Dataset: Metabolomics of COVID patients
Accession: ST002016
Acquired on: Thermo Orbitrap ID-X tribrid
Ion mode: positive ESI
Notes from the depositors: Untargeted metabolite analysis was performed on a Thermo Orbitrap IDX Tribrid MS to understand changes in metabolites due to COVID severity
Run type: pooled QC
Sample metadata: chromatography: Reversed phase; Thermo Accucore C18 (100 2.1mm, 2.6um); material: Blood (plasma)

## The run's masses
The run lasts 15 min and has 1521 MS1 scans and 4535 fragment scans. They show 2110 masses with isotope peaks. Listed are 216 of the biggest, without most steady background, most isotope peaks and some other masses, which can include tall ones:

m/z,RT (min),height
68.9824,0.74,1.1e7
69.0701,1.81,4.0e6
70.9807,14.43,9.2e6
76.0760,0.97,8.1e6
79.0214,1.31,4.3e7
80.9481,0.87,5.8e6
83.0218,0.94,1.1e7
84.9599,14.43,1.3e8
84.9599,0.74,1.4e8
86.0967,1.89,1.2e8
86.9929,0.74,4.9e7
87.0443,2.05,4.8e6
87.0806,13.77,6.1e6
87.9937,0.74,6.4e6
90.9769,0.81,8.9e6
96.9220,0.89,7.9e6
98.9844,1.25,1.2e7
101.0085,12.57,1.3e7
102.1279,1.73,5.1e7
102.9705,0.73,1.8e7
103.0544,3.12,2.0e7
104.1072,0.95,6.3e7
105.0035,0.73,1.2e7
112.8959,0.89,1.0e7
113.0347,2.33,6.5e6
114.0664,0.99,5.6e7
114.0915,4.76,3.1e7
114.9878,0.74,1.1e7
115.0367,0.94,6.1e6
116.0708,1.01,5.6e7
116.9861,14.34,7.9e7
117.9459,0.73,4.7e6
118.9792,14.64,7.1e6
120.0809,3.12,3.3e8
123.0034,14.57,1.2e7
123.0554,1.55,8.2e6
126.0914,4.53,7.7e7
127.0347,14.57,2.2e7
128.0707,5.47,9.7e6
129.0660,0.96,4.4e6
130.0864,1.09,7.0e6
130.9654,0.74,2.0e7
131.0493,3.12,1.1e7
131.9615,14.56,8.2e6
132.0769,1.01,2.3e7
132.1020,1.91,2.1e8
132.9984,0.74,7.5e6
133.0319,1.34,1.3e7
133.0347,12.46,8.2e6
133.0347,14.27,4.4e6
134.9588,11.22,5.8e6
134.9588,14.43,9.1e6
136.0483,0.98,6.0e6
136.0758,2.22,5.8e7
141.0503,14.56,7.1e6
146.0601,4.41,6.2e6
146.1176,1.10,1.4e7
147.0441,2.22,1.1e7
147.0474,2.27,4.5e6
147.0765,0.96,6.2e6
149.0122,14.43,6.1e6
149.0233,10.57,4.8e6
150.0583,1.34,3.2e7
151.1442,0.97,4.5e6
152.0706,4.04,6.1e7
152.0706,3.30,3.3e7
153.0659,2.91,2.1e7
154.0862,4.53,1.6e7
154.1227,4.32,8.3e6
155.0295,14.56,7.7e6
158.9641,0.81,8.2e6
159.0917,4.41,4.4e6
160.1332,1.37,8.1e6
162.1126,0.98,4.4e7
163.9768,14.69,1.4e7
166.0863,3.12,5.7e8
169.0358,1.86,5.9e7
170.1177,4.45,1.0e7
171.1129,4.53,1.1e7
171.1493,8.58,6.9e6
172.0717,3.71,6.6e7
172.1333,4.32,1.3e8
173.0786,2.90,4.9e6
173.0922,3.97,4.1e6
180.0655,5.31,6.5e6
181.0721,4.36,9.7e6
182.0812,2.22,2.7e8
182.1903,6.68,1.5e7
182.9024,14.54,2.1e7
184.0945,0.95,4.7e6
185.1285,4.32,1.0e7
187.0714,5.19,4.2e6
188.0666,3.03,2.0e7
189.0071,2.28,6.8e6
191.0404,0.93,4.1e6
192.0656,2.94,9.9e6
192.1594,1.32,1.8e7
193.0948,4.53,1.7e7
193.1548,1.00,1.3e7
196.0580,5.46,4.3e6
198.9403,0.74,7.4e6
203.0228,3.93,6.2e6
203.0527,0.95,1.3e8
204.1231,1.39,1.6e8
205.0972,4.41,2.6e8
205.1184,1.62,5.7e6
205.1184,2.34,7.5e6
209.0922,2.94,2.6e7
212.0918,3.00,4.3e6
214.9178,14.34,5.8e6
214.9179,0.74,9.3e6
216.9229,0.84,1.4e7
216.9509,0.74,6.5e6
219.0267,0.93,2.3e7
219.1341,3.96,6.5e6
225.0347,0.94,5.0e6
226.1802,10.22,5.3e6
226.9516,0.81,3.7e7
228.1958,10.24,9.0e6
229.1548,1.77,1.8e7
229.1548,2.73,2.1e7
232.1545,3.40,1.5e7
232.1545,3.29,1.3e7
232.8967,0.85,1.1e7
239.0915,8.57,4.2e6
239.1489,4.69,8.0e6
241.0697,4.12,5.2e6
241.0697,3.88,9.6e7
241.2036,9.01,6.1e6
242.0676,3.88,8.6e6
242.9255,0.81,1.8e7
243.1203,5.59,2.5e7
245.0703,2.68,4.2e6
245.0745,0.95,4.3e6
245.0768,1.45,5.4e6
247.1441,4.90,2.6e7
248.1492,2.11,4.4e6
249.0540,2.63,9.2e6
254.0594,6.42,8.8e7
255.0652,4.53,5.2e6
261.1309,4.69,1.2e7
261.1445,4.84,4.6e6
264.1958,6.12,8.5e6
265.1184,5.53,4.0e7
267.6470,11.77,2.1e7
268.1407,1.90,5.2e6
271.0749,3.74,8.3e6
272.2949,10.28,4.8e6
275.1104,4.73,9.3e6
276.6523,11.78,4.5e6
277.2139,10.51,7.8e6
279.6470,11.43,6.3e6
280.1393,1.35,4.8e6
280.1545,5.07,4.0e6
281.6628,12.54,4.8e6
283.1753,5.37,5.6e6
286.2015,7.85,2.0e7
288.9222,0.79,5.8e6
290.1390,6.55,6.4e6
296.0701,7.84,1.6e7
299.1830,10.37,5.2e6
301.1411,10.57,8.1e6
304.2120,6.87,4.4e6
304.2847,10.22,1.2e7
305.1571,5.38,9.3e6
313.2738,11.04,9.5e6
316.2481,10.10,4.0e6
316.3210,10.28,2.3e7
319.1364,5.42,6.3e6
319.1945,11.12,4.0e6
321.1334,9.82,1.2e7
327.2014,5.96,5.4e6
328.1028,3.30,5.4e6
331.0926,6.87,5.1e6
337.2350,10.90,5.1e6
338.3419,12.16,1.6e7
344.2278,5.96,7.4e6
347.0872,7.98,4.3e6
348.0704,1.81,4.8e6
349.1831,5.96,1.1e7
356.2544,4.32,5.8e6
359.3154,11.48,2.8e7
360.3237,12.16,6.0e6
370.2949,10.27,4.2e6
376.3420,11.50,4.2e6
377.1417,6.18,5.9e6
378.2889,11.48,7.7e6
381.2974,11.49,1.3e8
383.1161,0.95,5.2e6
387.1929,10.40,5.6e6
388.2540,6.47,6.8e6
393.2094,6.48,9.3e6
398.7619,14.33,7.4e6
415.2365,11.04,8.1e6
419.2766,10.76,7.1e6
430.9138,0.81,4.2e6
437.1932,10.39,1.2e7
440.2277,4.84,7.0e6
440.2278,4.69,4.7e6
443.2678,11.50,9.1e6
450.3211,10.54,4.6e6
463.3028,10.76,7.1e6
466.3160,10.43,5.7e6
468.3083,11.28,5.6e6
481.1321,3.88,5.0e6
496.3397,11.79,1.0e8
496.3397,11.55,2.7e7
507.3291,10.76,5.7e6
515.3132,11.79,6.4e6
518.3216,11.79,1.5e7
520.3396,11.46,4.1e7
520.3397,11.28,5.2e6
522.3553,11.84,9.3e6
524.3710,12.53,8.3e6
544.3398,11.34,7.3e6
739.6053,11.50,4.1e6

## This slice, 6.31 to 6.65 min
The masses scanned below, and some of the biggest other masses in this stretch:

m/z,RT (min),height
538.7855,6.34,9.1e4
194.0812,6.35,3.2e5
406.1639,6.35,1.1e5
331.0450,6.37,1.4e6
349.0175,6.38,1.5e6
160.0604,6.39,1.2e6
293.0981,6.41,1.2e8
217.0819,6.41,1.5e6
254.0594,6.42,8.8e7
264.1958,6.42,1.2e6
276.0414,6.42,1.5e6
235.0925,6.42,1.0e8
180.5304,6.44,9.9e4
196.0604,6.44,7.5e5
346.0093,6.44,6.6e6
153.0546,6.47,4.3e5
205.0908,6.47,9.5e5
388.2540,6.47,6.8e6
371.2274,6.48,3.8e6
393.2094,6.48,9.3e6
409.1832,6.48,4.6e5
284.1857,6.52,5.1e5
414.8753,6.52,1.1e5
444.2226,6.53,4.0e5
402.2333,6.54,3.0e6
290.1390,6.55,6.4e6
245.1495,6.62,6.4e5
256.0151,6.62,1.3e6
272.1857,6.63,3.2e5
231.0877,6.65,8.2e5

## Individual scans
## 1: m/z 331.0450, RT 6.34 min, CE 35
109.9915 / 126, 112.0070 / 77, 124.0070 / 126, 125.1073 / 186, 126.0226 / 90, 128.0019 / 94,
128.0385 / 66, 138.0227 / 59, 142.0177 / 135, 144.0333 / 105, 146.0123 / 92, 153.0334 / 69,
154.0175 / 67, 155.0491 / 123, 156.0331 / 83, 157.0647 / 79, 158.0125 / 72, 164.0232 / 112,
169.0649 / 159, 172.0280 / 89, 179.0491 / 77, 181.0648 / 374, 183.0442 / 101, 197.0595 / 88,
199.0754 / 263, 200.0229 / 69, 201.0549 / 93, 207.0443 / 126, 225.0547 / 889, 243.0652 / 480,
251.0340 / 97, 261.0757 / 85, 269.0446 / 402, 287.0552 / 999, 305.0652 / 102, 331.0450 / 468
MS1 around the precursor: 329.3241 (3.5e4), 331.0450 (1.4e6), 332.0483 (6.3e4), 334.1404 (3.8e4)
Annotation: Reads as calcium adduct ion (CaC10H15N2O8+).

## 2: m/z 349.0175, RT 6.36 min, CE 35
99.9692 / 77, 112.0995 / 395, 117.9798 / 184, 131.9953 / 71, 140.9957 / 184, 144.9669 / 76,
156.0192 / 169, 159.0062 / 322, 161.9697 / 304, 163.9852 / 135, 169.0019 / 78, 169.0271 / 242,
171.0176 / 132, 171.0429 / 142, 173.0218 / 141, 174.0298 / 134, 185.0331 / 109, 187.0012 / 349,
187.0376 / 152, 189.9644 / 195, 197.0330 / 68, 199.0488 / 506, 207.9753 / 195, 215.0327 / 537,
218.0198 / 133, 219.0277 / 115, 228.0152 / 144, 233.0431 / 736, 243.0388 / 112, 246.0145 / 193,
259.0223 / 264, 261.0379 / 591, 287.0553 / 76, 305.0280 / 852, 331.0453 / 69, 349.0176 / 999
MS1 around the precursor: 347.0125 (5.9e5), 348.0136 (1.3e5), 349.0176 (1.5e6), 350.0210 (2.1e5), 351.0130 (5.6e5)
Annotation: Mass differences fit CO2 to 305.0280. No confident formula. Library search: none.

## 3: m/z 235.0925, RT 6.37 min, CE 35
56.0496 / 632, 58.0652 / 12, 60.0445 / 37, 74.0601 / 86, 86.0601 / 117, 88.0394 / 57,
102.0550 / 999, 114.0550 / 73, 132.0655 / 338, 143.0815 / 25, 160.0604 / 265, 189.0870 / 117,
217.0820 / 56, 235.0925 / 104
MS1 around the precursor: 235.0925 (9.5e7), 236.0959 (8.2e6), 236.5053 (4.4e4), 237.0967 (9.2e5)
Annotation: Likely Ethylenediaminetriacetic acid, O=C(O)CNCCN(CC(=O)O)CC(=O)O (C8H14N2O6, [M+H]+). Likely class: Carboxylic acids and derivatives.
Structure candidates for C8H14N2O6 [M+H]+, most likely first:
- 71% Ethylenediaminetriacetic acid, O=C(O)CNCCN(CC(=O)O)CC(=O)O
- 29% not listed
Peak formulas, by exact mass:
- 56.0496 C3H6N+
- 74.0601 C3H8NO+
- 86.0601 C4H8NO+
- 88.0394 C3H6NO2+
- 102.0550 C4H8NO2+ from *CCNCC(=O)O
- 114.0550 C5H8NO2+
- 132.0655 C5H10NO3+
- 160.0604 C6H10NO4+ from *CCN(CC(=O)O)CC(=O)O
- 189.0870 C7H13N2O4+
- 217.0820 C8H13N2O5+
- 235.0925 C8H15N2O6+ (precursor)

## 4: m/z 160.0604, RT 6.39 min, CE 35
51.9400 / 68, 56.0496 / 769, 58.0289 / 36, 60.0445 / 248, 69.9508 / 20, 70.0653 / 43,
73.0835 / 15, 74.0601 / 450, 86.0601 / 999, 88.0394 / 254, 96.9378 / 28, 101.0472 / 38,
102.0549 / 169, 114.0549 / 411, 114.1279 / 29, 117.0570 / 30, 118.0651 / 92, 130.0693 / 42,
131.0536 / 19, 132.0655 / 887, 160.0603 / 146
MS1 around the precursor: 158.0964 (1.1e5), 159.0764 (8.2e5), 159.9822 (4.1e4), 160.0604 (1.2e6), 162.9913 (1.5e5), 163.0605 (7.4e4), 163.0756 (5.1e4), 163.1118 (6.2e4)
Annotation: Ion formula C6H10NO4+; adduct and structure open. Likely class: Carboxylic acids and derivatives. Possibly formed in the source.
Peak formulas, by exact mass:
- 56.0496 C3H6N+
- 60.0445 C2H6NO+
- 70.0653 C4H8N+
- 74.0601 C3H8NO+
- 86.0601 C4H8NO+
- 88.0394 C3H6NO2+
- 102.0549 C4H8NO2+
- 114.0549 C5H8NO2+
- 132.0655 C5H10NO3+
- 160.0603 C6H10NO4+ (precursor)

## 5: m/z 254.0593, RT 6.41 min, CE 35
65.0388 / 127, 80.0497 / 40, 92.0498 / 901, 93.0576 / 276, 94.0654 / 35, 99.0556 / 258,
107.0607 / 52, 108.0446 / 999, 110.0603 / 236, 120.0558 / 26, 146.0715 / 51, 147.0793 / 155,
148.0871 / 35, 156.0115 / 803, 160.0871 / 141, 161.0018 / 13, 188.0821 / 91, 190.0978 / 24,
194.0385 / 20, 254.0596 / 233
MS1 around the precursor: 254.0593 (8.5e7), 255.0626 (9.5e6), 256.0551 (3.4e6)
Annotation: Ion C10H12N3O3S+, likely [M+H]+ of C10H11N3O3S; structure open. Likely class: Benzene and substituted derivatives.
Peak formulas, by exact mass:
- 65.0388 C5H5+
- 80.0497 C5H6N+
- 92.0498 C6H6N+
- 93.0576 C6H7N+•
- 99.0556 C4H7N2O+
- 107.0607 C6H7N2+
- 108.0446 C6H6NO+
- 110.0603 C6H8NO+
- 146.0715 C8H8N3+
- 147.0793 C8H9N3+•
- 156.0115 C6H6NO2S+
- 160.0871 C9H10N3+
- 188.0821 C10H10N3O+
- 254.0596 C10H12N3O3S+ (precursor)

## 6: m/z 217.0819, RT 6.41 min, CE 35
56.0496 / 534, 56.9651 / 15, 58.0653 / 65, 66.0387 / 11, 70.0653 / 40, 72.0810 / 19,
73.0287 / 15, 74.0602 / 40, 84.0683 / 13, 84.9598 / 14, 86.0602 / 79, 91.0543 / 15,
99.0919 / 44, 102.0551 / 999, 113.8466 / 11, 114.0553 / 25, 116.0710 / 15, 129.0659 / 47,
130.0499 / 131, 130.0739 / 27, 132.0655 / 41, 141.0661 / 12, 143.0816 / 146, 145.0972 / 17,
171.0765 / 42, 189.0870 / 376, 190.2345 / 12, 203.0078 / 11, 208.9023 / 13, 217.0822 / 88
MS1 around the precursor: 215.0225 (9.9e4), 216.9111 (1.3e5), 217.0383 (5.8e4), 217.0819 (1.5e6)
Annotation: Ion C8H13N2O5+, likely [M+H]+ of C8H12N2O5; structure open. Likely class: Carboxylic acids and derivatives.
Structure candidates, most likely first:
- 29% 2-[4-(carboxymethyl)-3-oxopiperazin-1-yl]acetic acid, O=C(O)CN1CCN(CC(=O)O)C(=O)C1 as [M+H]+
- 18% Ethylenediaminetriacetic acid, O=C(O)CNCCN(CC(=O)O)CC(=O)O as [M+H-H2O]+
- 53% not listed
Peak formulas, by exact mass:
- 56.0496 C3H6N+
- 58.0653 C3H8N+
- 70.0653 C4H8N+
- 86.0602 C4H8NO+
- 99.0919 C5H11N2+
- 102.0551 C4H8NO2+
- 129.0659 C5H9N2O2+
- 130.0499 C5H8NO3+
- 132.0655 C5H10NO3+
- 143.0816 C6H11N2O2+
- 171.0765 C7H11N2O3+
- 189.0870 C7H13N2O4+
- 217.0822 C8H13N2O5+ (precursor)

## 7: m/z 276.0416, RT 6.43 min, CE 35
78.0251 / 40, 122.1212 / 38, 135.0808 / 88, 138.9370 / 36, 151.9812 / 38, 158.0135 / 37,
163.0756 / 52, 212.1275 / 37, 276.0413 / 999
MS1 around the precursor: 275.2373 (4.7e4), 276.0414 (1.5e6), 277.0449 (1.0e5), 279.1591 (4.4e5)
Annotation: Comes out with scan 5, and the two masses fit one molecule, C10H11N3O3S, as [M+H]+ there and [M+Na]+ here. That would make the ion C10H11N3NaO3S+.

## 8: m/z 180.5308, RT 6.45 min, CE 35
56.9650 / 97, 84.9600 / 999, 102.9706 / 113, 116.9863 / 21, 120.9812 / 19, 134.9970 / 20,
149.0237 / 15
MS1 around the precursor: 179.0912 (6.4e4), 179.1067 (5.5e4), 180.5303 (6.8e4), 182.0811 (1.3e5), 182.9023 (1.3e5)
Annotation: Likely inorganic or metal-containing ion.

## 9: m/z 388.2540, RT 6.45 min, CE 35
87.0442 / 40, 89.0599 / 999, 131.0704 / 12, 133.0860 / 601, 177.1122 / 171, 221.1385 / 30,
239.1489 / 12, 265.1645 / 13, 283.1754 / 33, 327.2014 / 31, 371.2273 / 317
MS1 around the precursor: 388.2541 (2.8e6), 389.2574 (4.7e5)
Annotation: [M+NH4]+ of C16H34O9: Octaethylene glycol, OCCOCCOCCOCCOCCOCCOCCOCCO. Likely class: Organooxygen compounds.
Structure candidates for C16H34O9 [M+NH4]+, most likely first:
- 92% Octaethylene glycol, OCCOCCOCCOCCOCCOCCOCCOCCO
- 8% not listed
Peak formulas, by exact mass:
- 87.0442 C4H7O2+
- 89.0599 C4H9O2+ from *CCOCCO
- 133.0860 C6H13O3+ from *CCOCCOCCO
- 177.1122 C8H17O4+ from *CCOCCOCCOCCO
- 371.2273 C16H35O9+

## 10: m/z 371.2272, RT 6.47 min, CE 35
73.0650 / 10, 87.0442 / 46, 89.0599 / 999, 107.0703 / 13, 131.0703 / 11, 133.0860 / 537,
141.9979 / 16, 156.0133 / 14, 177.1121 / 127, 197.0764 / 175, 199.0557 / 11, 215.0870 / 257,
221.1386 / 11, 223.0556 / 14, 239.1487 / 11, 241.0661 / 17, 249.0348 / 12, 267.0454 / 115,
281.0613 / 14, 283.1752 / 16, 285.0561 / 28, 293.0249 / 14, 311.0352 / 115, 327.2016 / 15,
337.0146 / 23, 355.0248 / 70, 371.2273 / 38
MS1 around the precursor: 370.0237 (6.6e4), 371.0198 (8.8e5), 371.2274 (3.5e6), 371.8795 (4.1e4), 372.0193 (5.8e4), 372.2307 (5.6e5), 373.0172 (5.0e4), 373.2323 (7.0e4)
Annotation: Elutes with scan 9, and together they fit one molecule, C16H34O9, as [M+NH4]+ there and [M+H]+ here. Likely Octaethylene glycol, OCCOCCOCCOCCOCCOCCOCCOCCO (C16H34O9, [M+H]+). Likely class: Organooxygen compounds. Another ion of the same compound would help confirm this.
Peak formulas, by exact mass:
- 87.0442 C4H7O2+
- 89.0599 C4H9O2+ from *CCOCCO
- 133.0860 C6H13O3+ from *CCOCCOCCO
- 177.1121 C8H17O4+ from *CCOCCOCCOCCO
- 371.2273 C16H35O9+ (precursor)

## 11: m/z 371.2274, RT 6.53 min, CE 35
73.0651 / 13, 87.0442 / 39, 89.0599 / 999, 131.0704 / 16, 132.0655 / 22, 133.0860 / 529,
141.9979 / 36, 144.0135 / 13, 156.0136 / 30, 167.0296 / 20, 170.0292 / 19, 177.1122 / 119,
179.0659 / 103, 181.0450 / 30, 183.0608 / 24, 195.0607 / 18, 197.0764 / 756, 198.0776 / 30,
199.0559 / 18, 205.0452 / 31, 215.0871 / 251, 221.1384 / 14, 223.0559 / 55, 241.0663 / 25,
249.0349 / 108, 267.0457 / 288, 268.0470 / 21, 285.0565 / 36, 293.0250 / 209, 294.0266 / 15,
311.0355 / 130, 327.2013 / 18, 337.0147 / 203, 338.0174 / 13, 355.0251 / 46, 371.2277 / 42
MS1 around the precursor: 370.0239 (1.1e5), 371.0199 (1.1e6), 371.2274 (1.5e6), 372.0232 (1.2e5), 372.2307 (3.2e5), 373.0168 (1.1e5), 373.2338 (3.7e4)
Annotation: Elutes with scan 9, and together they fit one molecule, C16H34O9, as [M+NH4]+ there and [M+H]+ here. [M+H]+ of C16H34O9; best candidate, uncertain: Octaethylene glycol, OCCOCCOCCOCCOCCOCCOCCOCCO. Some main peaks are unassigned, so the spectrum may be mixed.

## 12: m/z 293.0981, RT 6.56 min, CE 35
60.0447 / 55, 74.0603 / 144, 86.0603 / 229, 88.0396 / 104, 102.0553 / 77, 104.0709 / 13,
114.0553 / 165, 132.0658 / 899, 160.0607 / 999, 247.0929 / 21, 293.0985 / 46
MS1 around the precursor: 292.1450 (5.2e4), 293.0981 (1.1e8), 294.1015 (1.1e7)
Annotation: EDTA, C10H16N2O8, [M+H]+, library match (level 2). SMILES O=C(O)CN(CCN(CC(=O)O)CC(=O)O)CC(=O)O.
Peak formulas, by exact mass:
- 60.0447 C2H6NO+
- 74.0603 C3H8NO+
- 86.0603 C4H8NO+
- 88.0396 C3H6NO2+
- 102.0553 C4H8NO2+
- 104.0709 C4H10NO2+
- 114.0553 C5H8NO2+
- 132.0658 C5H10NO3+
- 160.0607 C6H10NO4+ from *CCN(CC(=O)O)CC(=O)O
- 247.0929 C9H15N2O6+
- 293.0985 C10H17N2O8+ (precursor)

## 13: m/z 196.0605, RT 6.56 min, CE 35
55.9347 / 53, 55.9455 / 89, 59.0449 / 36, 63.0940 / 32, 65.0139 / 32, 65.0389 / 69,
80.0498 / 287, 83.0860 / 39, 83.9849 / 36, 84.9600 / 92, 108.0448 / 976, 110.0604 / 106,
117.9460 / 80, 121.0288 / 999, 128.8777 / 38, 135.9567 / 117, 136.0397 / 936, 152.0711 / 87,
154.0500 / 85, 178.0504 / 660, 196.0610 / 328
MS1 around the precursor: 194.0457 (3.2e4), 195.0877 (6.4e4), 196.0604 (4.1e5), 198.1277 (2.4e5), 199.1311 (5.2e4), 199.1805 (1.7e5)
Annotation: Likely N-Acetyl Mesalazine, CC(=O)Nc1ccc(O)c(C(=O)O)c1 (C9H9NO4, [M+H]+).
Structure candidates for C9H9NO4 [M+H]+, most likely first:
- 81% N-Acetyl Mesalazine, CC(=O)Nc1ccc(O)c(C(=O)O)c1
- 19% not listed
Peak formulas, by exact mass:
- 65.0389 C5H5+
- 80.0498 C5H6N+
- 108.0448 C6H6NO+
- 110.0604 C6H8NO+
- 121.0288 C7H5O2+
- 136.0397 C7H6NO2+
- 152.0711 C8H10NO2+
- 154.0500 C7H8NO3+
- 178.0504 C9H8NO3+
- 196.0610 C9H10NO4+ (precursor)

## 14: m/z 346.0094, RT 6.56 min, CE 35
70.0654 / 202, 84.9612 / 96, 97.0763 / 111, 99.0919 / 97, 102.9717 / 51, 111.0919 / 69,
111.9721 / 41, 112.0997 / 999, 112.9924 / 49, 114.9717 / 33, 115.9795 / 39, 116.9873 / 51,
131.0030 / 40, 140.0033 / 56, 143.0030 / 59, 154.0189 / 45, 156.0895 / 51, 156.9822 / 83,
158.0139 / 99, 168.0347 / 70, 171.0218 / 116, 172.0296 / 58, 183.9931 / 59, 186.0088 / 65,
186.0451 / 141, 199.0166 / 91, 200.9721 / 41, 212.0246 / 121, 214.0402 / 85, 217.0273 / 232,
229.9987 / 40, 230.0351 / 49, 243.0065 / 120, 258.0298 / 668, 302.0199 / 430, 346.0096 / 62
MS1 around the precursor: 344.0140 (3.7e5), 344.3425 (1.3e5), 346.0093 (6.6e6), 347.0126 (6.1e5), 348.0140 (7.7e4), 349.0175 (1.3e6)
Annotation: Mass differences fit CO2 to 302.0199. By mass alone: 111.0919 C6H11N2+, 99.0919 C5H11N2+, 97.0763 C5H9N2+, 70.0654 C4H8N+. No confident formula. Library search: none.

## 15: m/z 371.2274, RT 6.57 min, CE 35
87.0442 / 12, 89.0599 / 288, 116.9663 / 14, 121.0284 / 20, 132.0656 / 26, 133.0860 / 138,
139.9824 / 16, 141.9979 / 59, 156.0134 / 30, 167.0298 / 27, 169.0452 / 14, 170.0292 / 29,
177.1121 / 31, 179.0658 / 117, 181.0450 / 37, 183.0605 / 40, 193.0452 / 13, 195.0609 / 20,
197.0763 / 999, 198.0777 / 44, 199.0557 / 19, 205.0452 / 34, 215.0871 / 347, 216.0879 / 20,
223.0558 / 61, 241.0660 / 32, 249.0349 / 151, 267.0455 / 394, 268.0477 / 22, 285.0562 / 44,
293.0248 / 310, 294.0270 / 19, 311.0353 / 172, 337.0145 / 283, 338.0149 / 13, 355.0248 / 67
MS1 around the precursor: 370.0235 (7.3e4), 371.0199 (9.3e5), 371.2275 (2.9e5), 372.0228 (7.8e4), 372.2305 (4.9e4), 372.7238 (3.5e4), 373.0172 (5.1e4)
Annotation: Appears at about the same time as scan 9, and the two masses fit one molecule, C16H34O9, as [M+NH4]+ there and [M+H]+ here. The ion is then C16H35O9+.

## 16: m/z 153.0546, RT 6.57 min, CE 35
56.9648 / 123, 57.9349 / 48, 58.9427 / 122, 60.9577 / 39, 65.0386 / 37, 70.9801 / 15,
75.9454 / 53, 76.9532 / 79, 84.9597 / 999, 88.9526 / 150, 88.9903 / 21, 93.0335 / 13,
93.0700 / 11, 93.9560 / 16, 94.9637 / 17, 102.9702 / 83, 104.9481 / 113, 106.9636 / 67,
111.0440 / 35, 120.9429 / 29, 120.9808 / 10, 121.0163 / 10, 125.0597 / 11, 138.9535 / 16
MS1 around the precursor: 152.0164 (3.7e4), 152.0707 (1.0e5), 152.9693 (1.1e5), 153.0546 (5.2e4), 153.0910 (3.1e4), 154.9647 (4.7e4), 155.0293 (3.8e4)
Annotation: Tentative composition C8H9O3+. The call may need more than this one scan. Some main peaks are unassigned, so the spectrum may be mixed. The spectrum may be mixed.

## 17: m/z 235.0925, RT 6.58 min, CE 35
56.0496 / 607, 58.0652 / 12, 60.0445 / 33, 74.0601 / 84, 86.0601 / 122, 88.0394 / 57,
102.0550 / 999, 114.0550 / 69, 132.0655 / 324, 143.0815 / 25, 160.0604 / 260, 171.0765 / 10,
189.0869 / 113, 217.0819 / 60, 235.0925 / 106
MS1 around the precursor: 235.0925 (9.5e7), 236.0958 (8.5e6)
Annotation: Likely Ethylenediaminetriacetic acid, O=C(O)CNCCN(CC(=O)O)CC(=O)O (C8H14N2O6, [M+H]+).
Structure candidates for C8H14N2O6 [M+H]+, most likely first:
- 71% Ethylenediaminetriacetic acid, O=C(O)CNCCN(CC(=O)O)CC(=O)O
- 29% not listed
Peak formulas, by exact mass:
- 56.0496 C3H6N+
- 74.0601 C3H8NO+
- 86.0601 C4H8NO+
- 88.0394 C3H6NO2+
- 102.0550 C4H8NO2+ from *CCNCC(=O)O
- 114.0550 C5H8NO2+
- 132.0655 C5H10NO3+
- 160.0604 C6H10NO4+ from *CCN(CC(=O)O)CC(=O)O
- 189.0869 C7H13N2O4+
- 217.0819 C8H13N2O5+
- 235.0925 C8H15N2O6+ (precursor)

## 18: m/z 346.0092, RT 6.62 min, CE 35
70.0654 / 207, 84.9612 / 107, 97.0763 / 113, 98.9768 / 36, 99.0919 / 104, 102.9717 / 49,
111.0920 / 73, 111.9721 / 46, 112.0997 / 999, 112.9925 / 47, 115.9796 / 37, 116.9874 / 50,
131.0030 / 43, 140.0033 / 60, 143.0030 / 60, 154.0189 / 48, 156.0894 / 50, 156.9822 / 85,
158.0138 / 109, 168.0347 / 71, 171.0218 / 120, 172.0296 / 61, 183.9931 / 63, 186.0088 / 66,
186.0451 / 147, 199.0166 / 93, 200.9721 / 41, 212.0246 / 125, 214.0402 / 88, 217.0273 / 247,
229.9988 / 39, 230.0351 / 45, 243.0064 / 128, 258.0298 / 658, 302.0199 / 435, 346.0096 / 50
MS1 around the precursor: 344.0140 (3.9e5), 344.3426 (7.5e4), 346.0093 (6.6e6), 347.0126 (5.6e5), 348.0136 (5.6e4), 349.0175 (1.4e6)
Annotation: Mass differences fit CO2 to 302.0199. By mass alone: 111.0920 C6H11N2+, 99.0919 C5H11N2+, 97.0763 C5H9N2+, 70.0654 C4H8N+. No confident formula. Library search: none.

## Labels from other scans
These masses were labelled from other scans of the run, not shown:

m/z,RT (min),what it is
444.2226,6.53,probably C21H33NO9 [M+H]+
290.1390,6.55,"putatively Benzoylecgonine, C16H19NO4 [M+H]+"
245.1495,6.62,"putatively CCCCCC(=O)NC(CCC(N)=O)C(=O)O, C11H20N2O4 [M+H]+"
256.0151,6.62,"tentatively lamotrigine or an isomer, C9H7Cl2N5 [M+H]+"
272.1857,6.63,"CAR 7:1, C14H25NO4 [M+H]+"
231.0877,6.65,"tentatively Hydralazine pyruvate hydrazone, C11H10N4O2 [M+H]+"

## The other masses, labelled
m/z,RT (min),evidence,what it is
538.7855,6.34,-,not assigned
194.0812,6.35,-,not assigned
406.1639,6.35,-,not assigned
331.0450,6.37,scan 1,probably a calcium adduct ion
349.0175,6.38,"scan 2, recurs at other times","not assigned (perhaps background, or a peak's tail)"
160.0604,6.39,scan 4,C6H10NO4+
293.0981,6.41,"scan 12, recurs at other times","putatively EDTA, C10H16N2O8 [M+H]+, usually a lab contaminant (perhaps background, or a peak's tail)"
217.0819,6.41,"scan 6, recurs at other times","probably C8H12N2O5 [M+H]+ (perhaps background, or a peak's tail)"
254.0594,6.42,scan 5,probably C10H11N3O3S [M+H]+
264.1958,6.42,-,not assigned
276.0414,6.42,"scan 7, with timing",probably [M+Na]+ of the molecule that gives 254.0594 (C10H11N3O3S)
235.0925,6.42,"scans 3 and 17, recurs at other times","likely Ethylenediaminetriacetic acid, C8H14N2O6 [M+H]+ (perhaps background, or a peak's tail)"
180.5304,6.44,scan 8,probably an inorganic or metal-containing ion
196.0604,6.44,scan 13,"likely N-Acetyl Mesalazine, C9H9NO4 [M+H]+"
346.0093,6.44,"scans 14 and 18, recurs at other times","not assigned (perhaps background, or a peak's tail)"
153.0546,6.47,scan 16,tentatively C8H9O3+ (the spectrum may be mixed)
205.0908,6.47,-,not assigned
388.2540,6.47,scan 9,"Octaethylene glycol, C16H34O9 [M+NH4]+, usually a lab contaminant"
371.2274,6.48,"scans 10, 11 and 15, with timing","probably [M+H]+ of the molecule that gives 388.2540 (Octaethylene glycol), usually a lab contaminant"
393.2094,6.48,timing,"probably [M+Na]+ of the molecule that gives 388.2540 (Octaethylene glycol), usually a lab contaminant"
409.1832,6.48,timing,"probably [M+K]+ of the molecule that gives 388.2540 (Octaethylene glycol), usually a lab contaminant"
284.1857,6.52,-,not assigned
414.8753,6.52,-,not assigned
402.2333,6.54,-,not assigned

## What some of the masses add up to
- At 6.42 min, 2 masses probably come from one molecule, C10H11N3O3S: 254.0594 [M+H]+ and 276.0414 [M+Na]+.
- At 6.47 min, 4 masses probably come from one molecule, Octaethylene glycol (C16H34O9), usually a lab contaminant: 388.2540 [M+NH4]+, 371.2274 [M+H]+, 393.2094 [M+Na]+ and 409.1832 [M+K]+.